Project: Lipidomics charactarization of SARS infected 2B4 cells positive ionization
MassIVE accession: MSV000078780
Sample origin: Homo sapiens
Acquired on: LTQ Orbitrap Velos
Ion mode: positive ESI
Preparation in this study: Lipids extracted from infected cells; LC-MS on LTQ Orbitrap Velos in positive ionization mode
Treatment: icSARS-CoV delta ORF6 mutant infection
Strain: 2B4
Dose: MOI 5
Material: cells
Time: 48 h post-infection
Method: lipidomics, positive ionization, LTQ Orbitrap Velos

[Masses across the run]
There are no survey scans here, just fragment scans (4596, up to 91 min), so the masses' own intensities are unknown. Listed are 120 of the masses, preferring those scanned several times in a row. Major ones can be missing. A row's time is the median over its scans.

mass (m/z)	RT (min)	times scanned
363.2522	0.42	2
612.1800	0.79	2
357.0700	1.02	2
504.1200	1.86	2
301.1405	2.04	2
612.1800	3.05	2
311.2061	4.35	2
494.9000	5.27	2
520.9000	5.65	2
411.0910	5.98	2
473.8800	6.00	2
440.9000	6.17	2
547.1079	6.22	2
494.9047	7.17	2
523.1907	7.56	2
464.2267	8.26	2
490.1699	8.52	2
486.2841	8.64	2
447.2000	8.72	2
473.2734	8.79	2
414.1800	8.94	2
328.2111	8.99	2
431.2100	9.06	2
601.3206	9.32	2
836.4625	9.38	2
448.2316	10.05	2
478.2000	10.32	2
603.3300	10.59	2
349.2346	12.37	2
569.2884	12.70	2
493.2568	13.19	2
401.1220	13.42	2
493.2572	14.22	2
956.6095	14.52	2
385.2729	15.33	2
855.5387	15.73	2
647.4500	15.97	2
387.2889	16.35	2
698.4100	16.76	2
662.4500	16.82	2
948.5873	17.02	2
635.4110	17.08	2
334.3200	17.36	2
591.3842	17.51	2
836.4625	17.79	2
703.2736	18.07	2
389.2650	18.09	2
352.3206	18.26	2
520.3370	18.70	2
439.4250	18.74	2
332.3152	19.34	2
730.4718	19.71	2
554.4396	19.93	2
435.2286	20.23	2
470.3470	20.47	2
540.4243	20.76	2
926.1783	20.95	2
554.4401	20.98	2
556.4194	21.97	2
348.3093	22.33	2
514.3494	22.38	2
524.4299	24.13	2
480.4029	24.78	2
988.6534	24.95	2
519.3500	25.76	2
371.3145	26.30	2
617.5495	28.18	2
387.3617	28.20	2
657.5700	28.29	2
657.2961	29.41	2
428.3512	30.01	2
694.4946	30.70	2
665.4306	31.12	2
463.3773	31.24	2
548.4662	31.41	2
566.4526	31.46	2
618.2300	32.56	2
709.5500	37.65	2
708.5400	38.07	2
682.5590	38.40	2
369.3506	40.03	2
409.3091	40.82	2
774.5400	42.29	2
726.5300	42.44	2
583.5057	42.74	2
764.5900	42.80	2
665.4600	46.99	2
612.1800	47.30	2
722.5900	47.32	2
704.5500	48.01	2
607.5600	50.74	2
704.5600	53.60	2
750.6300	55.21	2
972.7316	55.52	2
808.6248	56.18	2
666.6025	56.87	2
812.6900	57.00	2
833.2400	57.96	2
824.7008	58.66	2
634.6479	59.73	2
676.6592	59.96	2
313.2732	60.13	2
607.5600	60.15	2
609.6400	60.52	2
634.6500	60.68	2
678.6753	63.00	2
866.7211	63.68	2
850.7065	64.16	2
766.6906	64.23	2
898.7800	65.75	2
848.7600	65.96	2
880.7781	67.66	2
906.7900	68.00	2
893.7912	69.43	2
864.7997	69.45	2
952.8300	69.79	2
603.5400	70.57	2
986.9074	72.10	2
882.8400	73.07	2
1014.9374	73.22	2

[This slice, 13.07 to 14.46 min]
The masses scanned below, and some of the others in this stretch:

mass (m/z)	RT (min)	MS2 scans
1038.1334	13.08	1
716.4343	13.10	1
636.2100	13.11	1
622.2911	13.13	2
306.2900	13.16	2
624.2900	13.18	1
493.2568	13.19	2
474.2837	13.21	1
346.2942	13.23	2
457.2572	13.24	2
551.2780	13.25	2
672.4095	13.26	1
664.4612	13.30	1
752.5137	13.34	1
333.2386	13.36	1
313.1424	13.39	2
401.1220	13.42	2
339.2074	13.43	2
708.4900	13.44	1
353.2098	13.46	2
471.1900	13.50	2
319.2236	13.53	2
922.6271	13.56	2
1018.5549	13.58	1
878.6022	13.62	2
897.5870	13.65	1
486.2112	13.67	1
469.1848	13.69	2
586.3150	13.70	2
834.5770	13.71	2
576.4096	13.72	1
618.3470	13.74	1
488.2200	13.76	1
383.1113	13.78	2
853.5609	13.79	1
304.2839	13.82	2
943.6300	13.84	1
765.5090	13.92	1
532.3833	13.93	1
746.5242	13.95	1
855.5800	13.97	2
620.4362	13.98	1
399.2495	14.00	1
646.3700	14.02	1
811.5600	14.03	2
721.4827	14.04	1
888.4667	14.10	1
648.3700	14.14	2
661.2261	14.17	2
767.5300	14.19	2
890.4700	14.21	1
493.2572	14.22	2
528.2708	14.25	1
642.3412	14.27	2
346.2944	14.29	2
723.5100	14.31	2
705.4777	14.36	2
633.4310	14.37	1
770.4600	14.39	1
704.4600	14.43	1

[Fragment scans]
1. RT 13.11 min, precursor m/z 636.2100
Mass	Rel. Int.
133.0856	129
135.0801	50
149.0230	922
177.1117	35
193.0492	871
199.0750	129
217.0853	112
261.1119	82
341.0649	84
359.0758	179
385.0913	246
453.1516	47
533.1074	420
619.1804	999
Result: Ion C33H34NO12+, likely [M+NH4]+ of C33H30O12; structure open. Estimated probability 0.87.
Peak assignments: 619.1804 C33H31O12+ (loss of NH3) | 533.1074 C28H21O11+ | 453.1516 C25H25O8+ | 385.0913 C20H17O8+ | 359.0758 C18H15O8+ | 341.0649 C18H13O7+ | 261.1119 C15H17O4+ | 217.0853 C13H13O3+ | 199.0750 C13H11O2+ | 193.0492 C10H9O4+ | 149.0230 C8H5O3+ | 135.0801 C9H11O+ | 133.0856 C6H13O3+

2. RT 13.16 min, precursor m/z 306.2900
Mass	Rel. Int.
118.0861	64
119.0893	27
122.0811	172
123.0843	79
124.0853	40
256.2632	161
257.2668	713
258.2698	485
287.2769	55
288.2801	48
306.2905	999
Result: No formula scored well. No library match.

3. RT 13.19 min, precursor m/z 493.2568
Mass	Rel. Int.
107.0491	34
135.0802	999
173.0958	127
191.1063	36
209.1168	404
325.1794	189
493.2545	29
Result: Ion C30H37O6+, likely [M+H]+ of C30H36O6; structure open. Estimated probability 0.93. Class: Benzene and substituted derivatives.
Peak assignments: 493.2545 C30H37O6+ precursor | 325.1794 C21H25O3+ | 209.1168 C12H17O3+ | 173.0958 C12H13O+ | 135.0802 C9H11O+
Possible structures for C30H36O6 [M+H]+ (probability): C=C(C)c1ccc(OCC(O)COc2ccc(C(C)(C)c3ccc(OCC(O)CO)cc3)cc2)cc1 (in silico) (0.18) | something else (0.82)

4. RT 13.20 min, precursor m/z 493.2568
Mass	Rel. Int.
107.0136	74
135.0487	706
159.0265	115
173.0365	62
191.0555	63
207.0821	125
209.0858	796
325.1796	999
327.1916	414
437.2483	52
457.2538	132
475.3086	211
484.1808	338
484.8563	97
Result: The ion is C30H37O6+. This scan alone may not settle the call. Much of the strong signal is not assigned to this ion.

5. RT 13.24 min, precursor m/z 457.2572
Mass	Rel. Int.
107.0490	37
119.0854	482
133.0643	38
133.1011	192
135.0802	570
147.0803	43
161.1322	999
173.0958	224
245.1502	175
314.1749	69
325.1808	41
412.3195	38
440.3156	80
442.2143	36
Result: Best ion formula, uncertain: C27H37O6+. This scan alone may not settle the call. Estimated probability 0.79.
Peak assignments: 325.1808 C21H25O3+ | 173.0958 C12H13O+ | 161.1322 C12H17+ | 147.0803 C10H11O+ | 135.0802 C9H11O+ | 133.1011 C10H13+ | 119.0854 C9H11+

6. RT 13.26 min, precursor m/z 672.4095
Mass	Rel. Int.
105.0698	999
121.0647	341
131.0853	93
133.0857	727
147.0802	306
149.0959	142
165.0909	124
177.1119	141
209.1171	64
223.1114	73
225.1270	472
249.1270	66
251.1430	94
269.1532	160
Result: Ion C38H58NO9+, likely [M+NH4]+ of C38H54O9; structure open. Estimated probability 0.74.
Peak assignments: 269.1532 C18H21O2+ | 251.1430 C18H19O+ | 249.1270 C18H17O+ | 225.1270 C16H17O+ | 223.1114 C16H15O+ | 209.1171 C12H17O3+ | 165.0909 C10H13O2+ | 149.0959 C10H13O+ | 147.0802 C10H11O+ | 131.0853 C10H11+ | 121.0647 C8H9O+ | 105.0698 C8H9+
Possible structures for C38H54O9 [M+NH4]+ (probability): CC(OCCOCCOCCOCCOCCOCCOCCOCCOc1ccc(C(C)c2ccccc2)cc1)c1ccccc1 (in silico) (0.15) | something else (0.85)

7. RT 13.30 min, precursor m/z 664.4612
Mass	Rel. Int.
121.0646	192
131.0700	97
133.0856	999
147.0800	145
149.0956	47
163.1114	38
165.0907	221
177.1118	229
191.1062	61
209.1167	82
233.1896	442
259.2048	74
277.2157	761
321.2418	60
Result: Ion C34H66NO11+, likely [M+NH4]+ of C34H62O11; structure open. Estimated probability 0.97. Class: Benzene and substituted derivatives.
Peak assignments: 321.2418 C20H33O3+ | 277.2157 C18H29O2+ | 259.2048 C18H27O+ | 233.1896 C16H25O+ | 209.1167 C12H17O3+ | 191.1062 C12H15O2+ | 177.1118 C8H17O4+ | 165.0907 C10H13O2+ | 149.0956 C10H13O+ | 147.0800 C10H11O+ | 133.0856 C6H13O3+ | 131.0700 C6H11O3+ | 121.0646 C8H9O+
Possible structures for C34H62O11 [M+NH4]+ (probability): Oxtoxynol-10, CC(C)(C)CC(C)(C)c1ccc(OCCOCCOCCOCCOCCOCCOCCOCCOCCOCCO)cc1 (0.47) | CCCCCCCCc1ccc(OCCOCCOCCOCCOCCOCCOCCOCCOCCOCCO)cc1 (0.09) | CCCCCC(C)(C)c1ccc(OCCOCCOCCOCCOCCOCCOCCOCCOCCOCCO)cc1 (0.03) | something else (0.41)

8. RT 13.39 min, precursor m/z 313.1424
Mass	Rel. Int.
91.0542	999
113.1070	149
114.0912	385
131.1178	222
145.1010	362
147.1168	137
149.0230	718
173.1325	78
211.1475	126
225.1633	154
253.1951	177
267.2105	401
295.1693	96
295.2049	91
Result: Ion C19H21O4+, likely [M+H]+ of C19H20O4; structure open. Estimated probability 0.79. Class: Benzene and substituted derivatives.
Peak assignments: 225.1633 C17H21+ (loss of C2O4) | 211.1475 C16H19+ | 173.1325 C13H17+ | 149.0230 C8H5O3+ | 147.1168 C11H15+ | 145.1010 C11H13+ | 91.0542 C7H7+
Possible structures for C19H20O4 [M+H]+ (probability): Benzyl butyl phthalate, CCCCOC(=O)c1ccccc1C(=O)OCc1ccccc1 (0.18) | 2-(1-phenylpentoxycarbonyl)benzoic acid, CCCCC(OC(=O)c1ccccc1C(=O)O)c1ccccc1 (0.04) | something else (0.78)

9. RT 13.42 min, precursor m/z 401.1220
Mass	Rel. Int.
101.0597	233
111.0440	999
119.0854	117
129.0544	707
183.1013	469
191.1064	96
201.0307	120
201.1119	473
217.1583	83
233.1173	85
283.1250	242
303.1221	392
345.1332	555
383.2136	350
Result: Ranked ion formulas (unconfirmed): C21H21O8+ 0.74. If right, neutral C21H20O8, [M+H]+. If C21H21O8+: assigned product ions: 345.1332 C19H21O6+, 303.1221 C17H19O5+, 233.1173 C14H17O3+, 191.1064 C12H15O2+, 183.1013 C10H15O3+, 129.0544 C6H9O3+, 119.0854 C9H11+, 111.0440 C6H7O2+, 101.0597 C5H9O2+. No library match.

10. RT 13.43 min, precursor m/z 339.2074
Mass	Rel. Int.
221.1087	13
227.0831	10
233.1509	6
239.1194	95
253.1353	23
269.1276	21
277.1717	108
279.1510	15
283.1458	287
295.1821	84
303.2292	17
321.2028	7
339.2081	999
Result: Losses from the precursor: C4H8 to 283.1458. Ranked ion formulas (unconfirmed): C19H32O3P+ 0.23; C20H32ClO2+ 0.09. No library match.

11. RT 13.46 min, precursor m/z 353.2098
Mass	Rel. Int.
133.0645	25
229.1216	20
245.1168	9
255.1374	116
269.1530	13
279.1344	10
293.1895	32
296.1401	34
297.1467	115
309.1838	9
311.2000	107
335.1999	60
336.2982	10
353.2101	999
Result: The ion is C23H29O3+. Estimated probability 0.97.
Peak assignments: 353.2101 C23H29O3+ precursor | 335.1999 C23H27O2+ (loss of H2O) | 311.2000 C21H27O2+ (loss of C2H2O) | 309.1838 C21H25O2+ (loss of C2H4O) | 297.1467 C19H21O3+ (loss of C4H8) | 296.1401 C19H20O3+• | 293.1895 C21H25O+ (loss of C2H4O2) | 269.1530 C18H21O2+ (loss of C5H8O) | 255.1374 C17H19O2+ (loss of C6H10O) | 245.1168 C15H17O3+ | 229.1216 C15H17O2+ | 133.0645 C9H9O+

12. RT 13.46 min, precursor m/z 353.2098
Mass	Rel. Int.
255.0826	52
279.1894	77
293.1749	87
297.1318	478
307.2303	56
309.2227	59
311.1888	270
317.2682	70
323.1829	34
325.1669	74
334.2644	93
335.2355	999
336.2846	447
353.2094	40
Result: The ion is C23H29O3+. This scan alone may not settle the call. Much of the strong signal is not assigned to this ion.

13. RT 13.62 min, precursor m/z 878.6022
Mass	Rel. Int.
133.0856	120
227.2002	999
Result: [M+NH4]+ of C42H84O17; probably CCCCCCCCCCCC(=O)OCCOCCOCCOCCOCCOCCOCCOCCOCCOCCOCCOCCOCCOCCOCCO or a near isomer. Estimated probability 0.74.
Peak assignments: 227.2002 C14H27O2+ | 133.0856 C6H13O3+

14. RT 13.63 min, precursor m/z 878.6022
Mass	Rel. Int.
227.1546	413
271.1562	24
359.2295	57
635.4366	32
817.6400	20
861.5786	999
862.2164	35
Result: [M+NH4]+ of C42H84O17; probably CCCCCCCCCCCC(=O)OCCOCCOCCOCCOCCOCCOCCOCCOCCOCCOCCOCCOCCOCCOCCO or a near isomer. This scan alone may not settle the call. Estimated probability 0.71.
Peak assignments: 861.5786 C42H85O17+ (loss of NH3)

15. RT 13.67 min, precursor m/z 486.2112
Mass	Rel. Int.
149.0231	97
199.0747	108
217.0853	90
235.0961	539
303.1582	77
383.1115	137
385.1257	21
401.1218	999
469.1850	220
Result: Best ion formula, uncertain: C26H32NO8+. Estimated probability 0.81.
Peak assignments: 469.1850 C26H29O8+ (loss of NH3) | 401.1218 C21H21O8+ (loss of C5H11N) | 383.1115 C21H19O7+ | 303.1582 C18H23O4+ | 235.0961 C13H15O4+ | 217.0853 C13H13O3+ | 199.0747 C13H11O2+ | 149.0231 C8H5O3+

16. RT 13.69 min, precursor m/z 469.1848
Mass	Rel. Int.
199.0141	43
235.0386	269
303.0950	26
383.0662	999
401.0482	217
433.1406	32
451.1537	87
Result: Best ion formula, uncertain: C26H29O8+. This scan alone may not settle the call. Much of the strong signal is not assigned to this ion.

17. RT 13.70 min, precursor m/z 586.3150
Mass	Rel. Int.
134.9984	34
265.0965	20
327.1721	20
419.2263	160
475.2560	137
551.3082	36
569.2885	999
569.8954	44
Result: Ion C36H44NO6+, likely [M+NH4]+ of C36H40O6; structure open. This scan alone may not settle the call. Estimated probability 0.90.
Peak assignments: 569.2885 C36H41O6+ (loss of NH3)
Possible structures for C36H40O6 [M+NH4]+ (probability): CC(C)(c1ccc(O)cc1)c1ccc(OCC(O)COc2ccc(C(C)(C)c3ccc(OCC4CO4)cc3)cc2)cc1 (0.35) | CC1(C)c2ccc(cc2)OCC(O)COc2ccc(cc2)C(C)(C)c2ccc(cc2)OCC(O)COc2ccc1cc2 (0.29) | something else (0.36)

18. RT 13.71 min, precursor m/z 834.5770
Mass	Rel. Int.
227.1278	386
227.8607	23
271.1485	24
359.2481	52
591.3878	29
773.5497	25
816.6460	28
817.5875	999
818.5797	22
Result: Best ion formula, uncertain: C40H84NO16+. This scan alone may not settle the call. Much of the strong signal is not assigned to this ion.

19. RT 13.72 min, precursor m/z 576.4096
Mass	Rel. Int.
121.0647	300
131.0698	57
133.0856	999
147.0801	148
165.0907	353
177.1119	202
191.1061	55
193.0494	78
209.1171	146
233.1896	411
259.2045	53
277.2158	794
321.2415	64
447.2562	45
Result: Tentatively Anapoe-X-114, CC(C)(C)CC(C)(C)c1ccc(OCCOCCOCCOCCOCCOCCOCCOCCO)cc1 (C30H54O9, [M+NH4]+). Estimated probability 0.61.
Peak assignments: 447.2562 C22H39O9+ | 277.2158 C18H29O2+ | 259.2045 C18H27O+ | 233.1896 C16H25O+ | 209.1171 C12H17O3+ | 193.0494 C10H9O4+ | 191.1061 C12H15O2+ | 177.1119 C8H17O4+ | 165.0907 C10H13O2+ | 147.0801 C10H11O+ | 133.0856 C6H13O3+ | 131.0698 C6H11O3+ | 121.0647 C8H9O+
Possible structures for C30H54O9 [M+NH4]+ (probability): Anapoe-X-114, CC(C)(C)CC(C)(C)c1ccc(OCCOCCOCCOCCOCCOCCOCCOCCO)cc1 (0.61) | something else (0.39)

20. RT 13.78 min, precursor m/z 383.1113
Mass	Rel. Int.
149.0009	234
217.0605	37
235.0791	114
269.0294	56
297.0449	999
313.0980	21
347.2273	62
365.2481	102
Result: Best ion formula, uncertain: C21H19O7+. Another ion of the same compound would help confirm this. Much of the strong signal is not assigned to this ion.

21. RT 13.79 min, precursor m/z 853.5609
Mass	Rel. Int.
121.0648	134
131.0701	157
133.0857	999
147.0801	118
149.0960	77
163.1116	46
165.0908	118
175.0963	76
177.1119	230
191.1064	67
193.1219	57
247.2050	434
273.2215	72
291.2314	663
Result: Low-mass fragments fit 149.0960 C10H13O+, 131.0701 C6H11O3+, 121.0648 C8H9O+. No formula scored well. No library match.

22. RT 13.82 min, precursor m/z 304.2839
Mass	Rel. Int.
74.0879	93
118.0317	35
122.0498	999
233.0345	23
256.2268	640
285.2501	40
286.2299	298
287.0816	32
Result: Best ion formula, uncertain: C17H38NO3+. This scan alone may not settle the call. Much of the strong signal is not assigned to this ion.

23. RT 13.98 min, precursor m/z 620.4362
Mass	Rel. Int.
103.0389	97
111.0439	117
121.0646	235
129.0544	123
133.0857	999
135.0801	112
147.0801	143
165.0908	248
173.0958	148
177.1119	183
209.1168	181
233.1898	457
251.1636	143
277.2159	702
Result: Ion C32H62NO10+, likely [M+NH4]+ of C32H58O10; structure open. Estimated probability 0.96.
Peak assignments: 277.2159 C18H29O2+ | 251.1636 C15H23O3+ | 233.1898 C16H25O+ | 209.1168 C12H17O3+ | 177.1119 C8H17O4+ | 173.0958 C12H13O+ | 165.0908 C10H13O2+ | 147.0801 C10H11O+ | 135.0801 C9H11O+ | 133.0857 C6H13O3+ | 129.0544 C6H9O3+ | 121.0646 C8H9O+ | 111.0439 C6H7O2+ | 103.0389 C4H7O3+
Possible structures for C32H58O10 [M+NH4]+ (probability): Igepal CA, CC(C)(C)CC(C)(C)c1ccc(OCCOCCOCCOCCOCCOCCOCCOCCOCCO)cc1 (0.44) | CCCCCCCCc1ccc(OCCOCCOCCOCCOCCOCCOCCOCCOCCO)cc1 (0.14) | something else (0.42)

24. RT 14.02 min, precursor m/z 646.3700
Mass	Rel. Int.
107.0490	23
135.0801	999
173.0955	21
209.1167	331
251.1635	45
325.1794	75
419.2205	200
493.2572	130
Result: Ion C39H52NO7+, likely [M+NH4]+ of C39H48O7; structure open. Estimated probability 0.95. Class: Benzene and substituted derivatives.
Peak assignments: 493.2572 C30H37O6+ | 419.2205 C27H31O4+ | 325.1794 C21H25O3+ | 251.1635 C15H23O3+ | 209.1167 C12H17O3+ | 135.0801 C9H11O+
Possible structures for C39H48O7 [M+NH4]+ (probability): CC(C)OCC(O)COc1ccc(C(C)(C)c2ccc(OCC(O)COc3ccc(C(C)(C)c4ccc(O)cc4)cc3)cc2)cc1 (in silico) (0.14) | CC(C)Oc1ccc(C(C)(C)c2ccc(OCC(O)COc3ccc(C(C)(C)c4ccc(OCC(O)CO)cc4)cc3)cc2)cc1 (in silico) (0.04) | something else (0.82)

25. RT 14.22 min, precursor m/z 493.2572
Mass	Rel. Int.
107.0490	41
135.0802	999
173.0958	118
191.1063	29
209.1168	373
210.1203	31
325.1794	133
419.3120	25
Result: Ion C30H37O6+, likely [M+H]+ of C30H36O6; structure open. Estimated probability 0.93. Class: Benzene and substituted derivatives.
Peak assignments: 325.1794 C21H25O3+ | 209.1168 C12H17O3+ | 173.0958 C12H13O+ | 135.0802 C9H11O+ | 107.0490 C7H7O+
Possible structures for C30H36O6 [M+H]+ (probability): C=C(C)c1ccc(OCC(O)COc2ccc(C(C)(C)c3ccc(OCC(O)CO)cc3)cc2)cc1 (in silico) (0.18) | something else (0.82)

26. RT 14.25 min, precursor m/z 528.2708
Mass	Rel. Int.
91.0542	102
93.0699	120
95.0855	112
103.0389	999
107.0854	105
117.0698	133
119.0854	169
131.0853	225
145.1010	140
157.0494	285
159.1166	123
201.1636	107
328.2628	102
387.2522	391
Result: Ion C26H43NO8P+, likely [M+H]+ of C26H42NO8P; structure open. Estimated probability 0.92. Class: Glycerophospholipids.
Peak assignments: 387.2522 C24H35O4+ | 328.2628 C22H34NO+ | 201.1636 C15H21+ | 159.1166 C12H15+ | 157.0494 C7H9O4+ | 145.1010 C11H13+ | 131.0853 C10H11+ | 119.0854 C9H11+ | 117.0698 C9H9+ | 107.0854 C8H11+ | 103.0389 C4H7O3+ | 95.0855 C7H11+ | 93.0699 C7H9+ | 91.0542 C7H7+

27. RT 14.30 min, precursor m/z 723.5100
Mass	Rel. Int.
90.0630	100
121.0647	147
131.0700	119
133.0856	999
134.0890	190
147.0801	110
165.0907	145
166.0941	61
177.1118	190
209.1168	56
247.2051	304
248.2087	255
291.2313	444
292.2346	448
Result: Low-mass fragments fit 121.0647 C8H9O+. No formula scored well. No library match.

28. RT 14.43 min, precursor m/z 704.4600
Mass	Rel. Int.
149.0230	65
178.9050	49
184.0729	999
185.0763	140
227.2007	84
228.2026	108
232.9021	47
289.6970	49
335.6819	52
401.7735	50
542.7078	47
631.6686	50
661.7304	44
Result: Level 3: PC O-32:8 | C40H66NO7P | [M+H]+.
Peak assignments: 227.2007 C14H27O2+ | 184.0729 C5H15NO4P+ | 149.0230 C8H5O3+

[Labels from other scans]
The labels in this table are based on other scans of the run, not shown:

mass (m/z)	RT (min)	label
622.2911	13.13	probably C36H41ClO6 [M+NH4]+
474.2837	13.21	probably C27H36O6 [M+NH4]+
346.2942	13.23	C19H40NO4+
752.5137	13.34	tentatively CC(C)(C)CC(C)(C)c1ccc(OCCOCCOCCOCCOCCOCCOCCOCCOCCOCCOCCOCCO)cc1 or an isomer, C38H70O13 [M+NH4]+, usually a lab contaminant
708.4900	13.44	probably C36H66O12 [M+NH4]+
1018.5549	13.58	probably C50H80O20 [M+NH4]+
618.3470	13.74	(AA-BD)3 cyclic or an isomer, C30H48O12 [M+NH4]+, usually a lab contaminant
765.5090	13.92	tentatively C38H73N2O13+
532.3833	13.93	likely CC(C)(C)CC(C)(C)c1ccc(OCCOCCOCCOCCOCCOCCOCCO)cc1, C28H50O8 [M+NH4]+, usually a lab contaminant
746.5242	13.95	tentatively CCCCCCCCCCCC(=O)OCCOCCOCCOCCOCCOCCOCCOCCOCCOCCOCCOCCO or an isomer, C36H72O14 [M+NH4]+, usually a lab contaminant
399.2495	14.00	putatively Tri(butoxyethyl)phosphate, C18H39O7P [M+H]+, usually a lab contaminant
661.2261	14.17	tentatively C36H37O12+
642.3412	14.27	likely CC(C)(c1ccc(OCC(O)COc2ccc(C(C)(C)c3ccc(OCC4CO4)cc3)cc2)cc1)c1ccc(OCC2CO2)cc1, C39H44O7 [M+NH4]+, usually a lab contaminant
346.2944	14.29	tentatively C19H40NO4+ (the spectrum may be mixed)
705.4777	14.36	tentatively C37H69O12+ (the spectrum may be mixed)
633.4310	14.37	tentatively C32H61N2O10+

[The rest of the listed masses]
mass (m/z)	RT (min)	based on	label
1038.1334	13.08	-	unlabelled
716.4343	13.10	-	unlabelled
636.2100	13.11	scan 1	probably C33H30O12 [M+NH4]+
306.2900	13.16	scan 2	unlabelled
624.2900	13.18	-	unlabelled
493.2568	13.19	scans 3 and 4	probably C30H36O6 [M+H]+
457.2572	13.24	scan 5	tentatively C27H37O6+
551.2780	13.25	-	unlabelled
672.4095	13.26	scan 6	probably C38H54O9 [M+NH4]+
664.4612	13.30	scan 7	probably C34H62O11 [M+NH4]+
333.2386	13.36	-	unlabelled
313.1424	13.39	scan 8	probably C19H20O4 [M+H]+
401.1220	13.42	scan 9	unlabelled
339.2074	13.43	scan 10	unlabelled
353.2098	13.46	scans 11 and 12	C23H29O3+
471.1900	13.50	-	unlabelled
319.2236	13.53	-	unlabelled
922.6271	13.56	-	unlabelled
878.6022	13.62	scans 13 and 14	likely CCCCCCCCCCCC(=O)OCCOCCOCCOCCOCCOCCOCCOCCOCCOCCOCCOCCOCCOCCOCCO or an isomer, C42H84O17 [M+NH4]+, usually a lab contaminant
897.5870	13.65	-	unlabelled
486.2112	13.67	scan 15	tentatively C26H32NO8+
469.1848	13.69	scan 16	tentatively C26H29O8+ (the spectrum may be mixed)
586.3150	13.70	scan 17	probably C36H40O6 [M+NH4]+
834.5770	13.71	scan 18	tentatively C40H84NO16+ (the spectrum may be mixed)
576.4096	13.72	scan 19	tentatively Anapoe-X-114, C30H54O9 [M+NH4]+, usually a lab contaminant
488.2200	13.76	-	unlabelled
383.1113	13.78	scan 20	tentatively C21H19O7+ (the spectrum may be mixed)
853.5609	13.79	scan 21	unlabelled
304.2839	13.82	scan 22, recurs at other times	tentatively C17H38NO3+ (the spectrum may be mixed) (perhaps background, or a peak's tail)
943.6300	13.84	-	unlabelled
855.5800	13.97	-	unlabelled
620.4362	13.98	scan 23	probably C32H58O10 [M+NH4]+
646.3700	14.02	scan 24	probably C39H48O7 [M+NH4]+
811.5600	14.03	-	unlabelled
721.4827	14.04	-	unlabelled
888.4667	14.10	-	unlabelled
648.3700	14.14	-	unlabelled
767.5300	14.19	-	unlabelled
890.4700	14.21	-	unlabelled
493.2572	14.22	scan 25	probably C30H36O6 [M+H]+
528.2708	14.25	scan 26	probably C26H42NO8P [M+H]+
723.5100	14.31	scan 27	unlabelled
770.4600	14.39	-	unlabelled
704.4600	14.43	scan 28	PC O-32:8, C40H66NO7P [M+H]+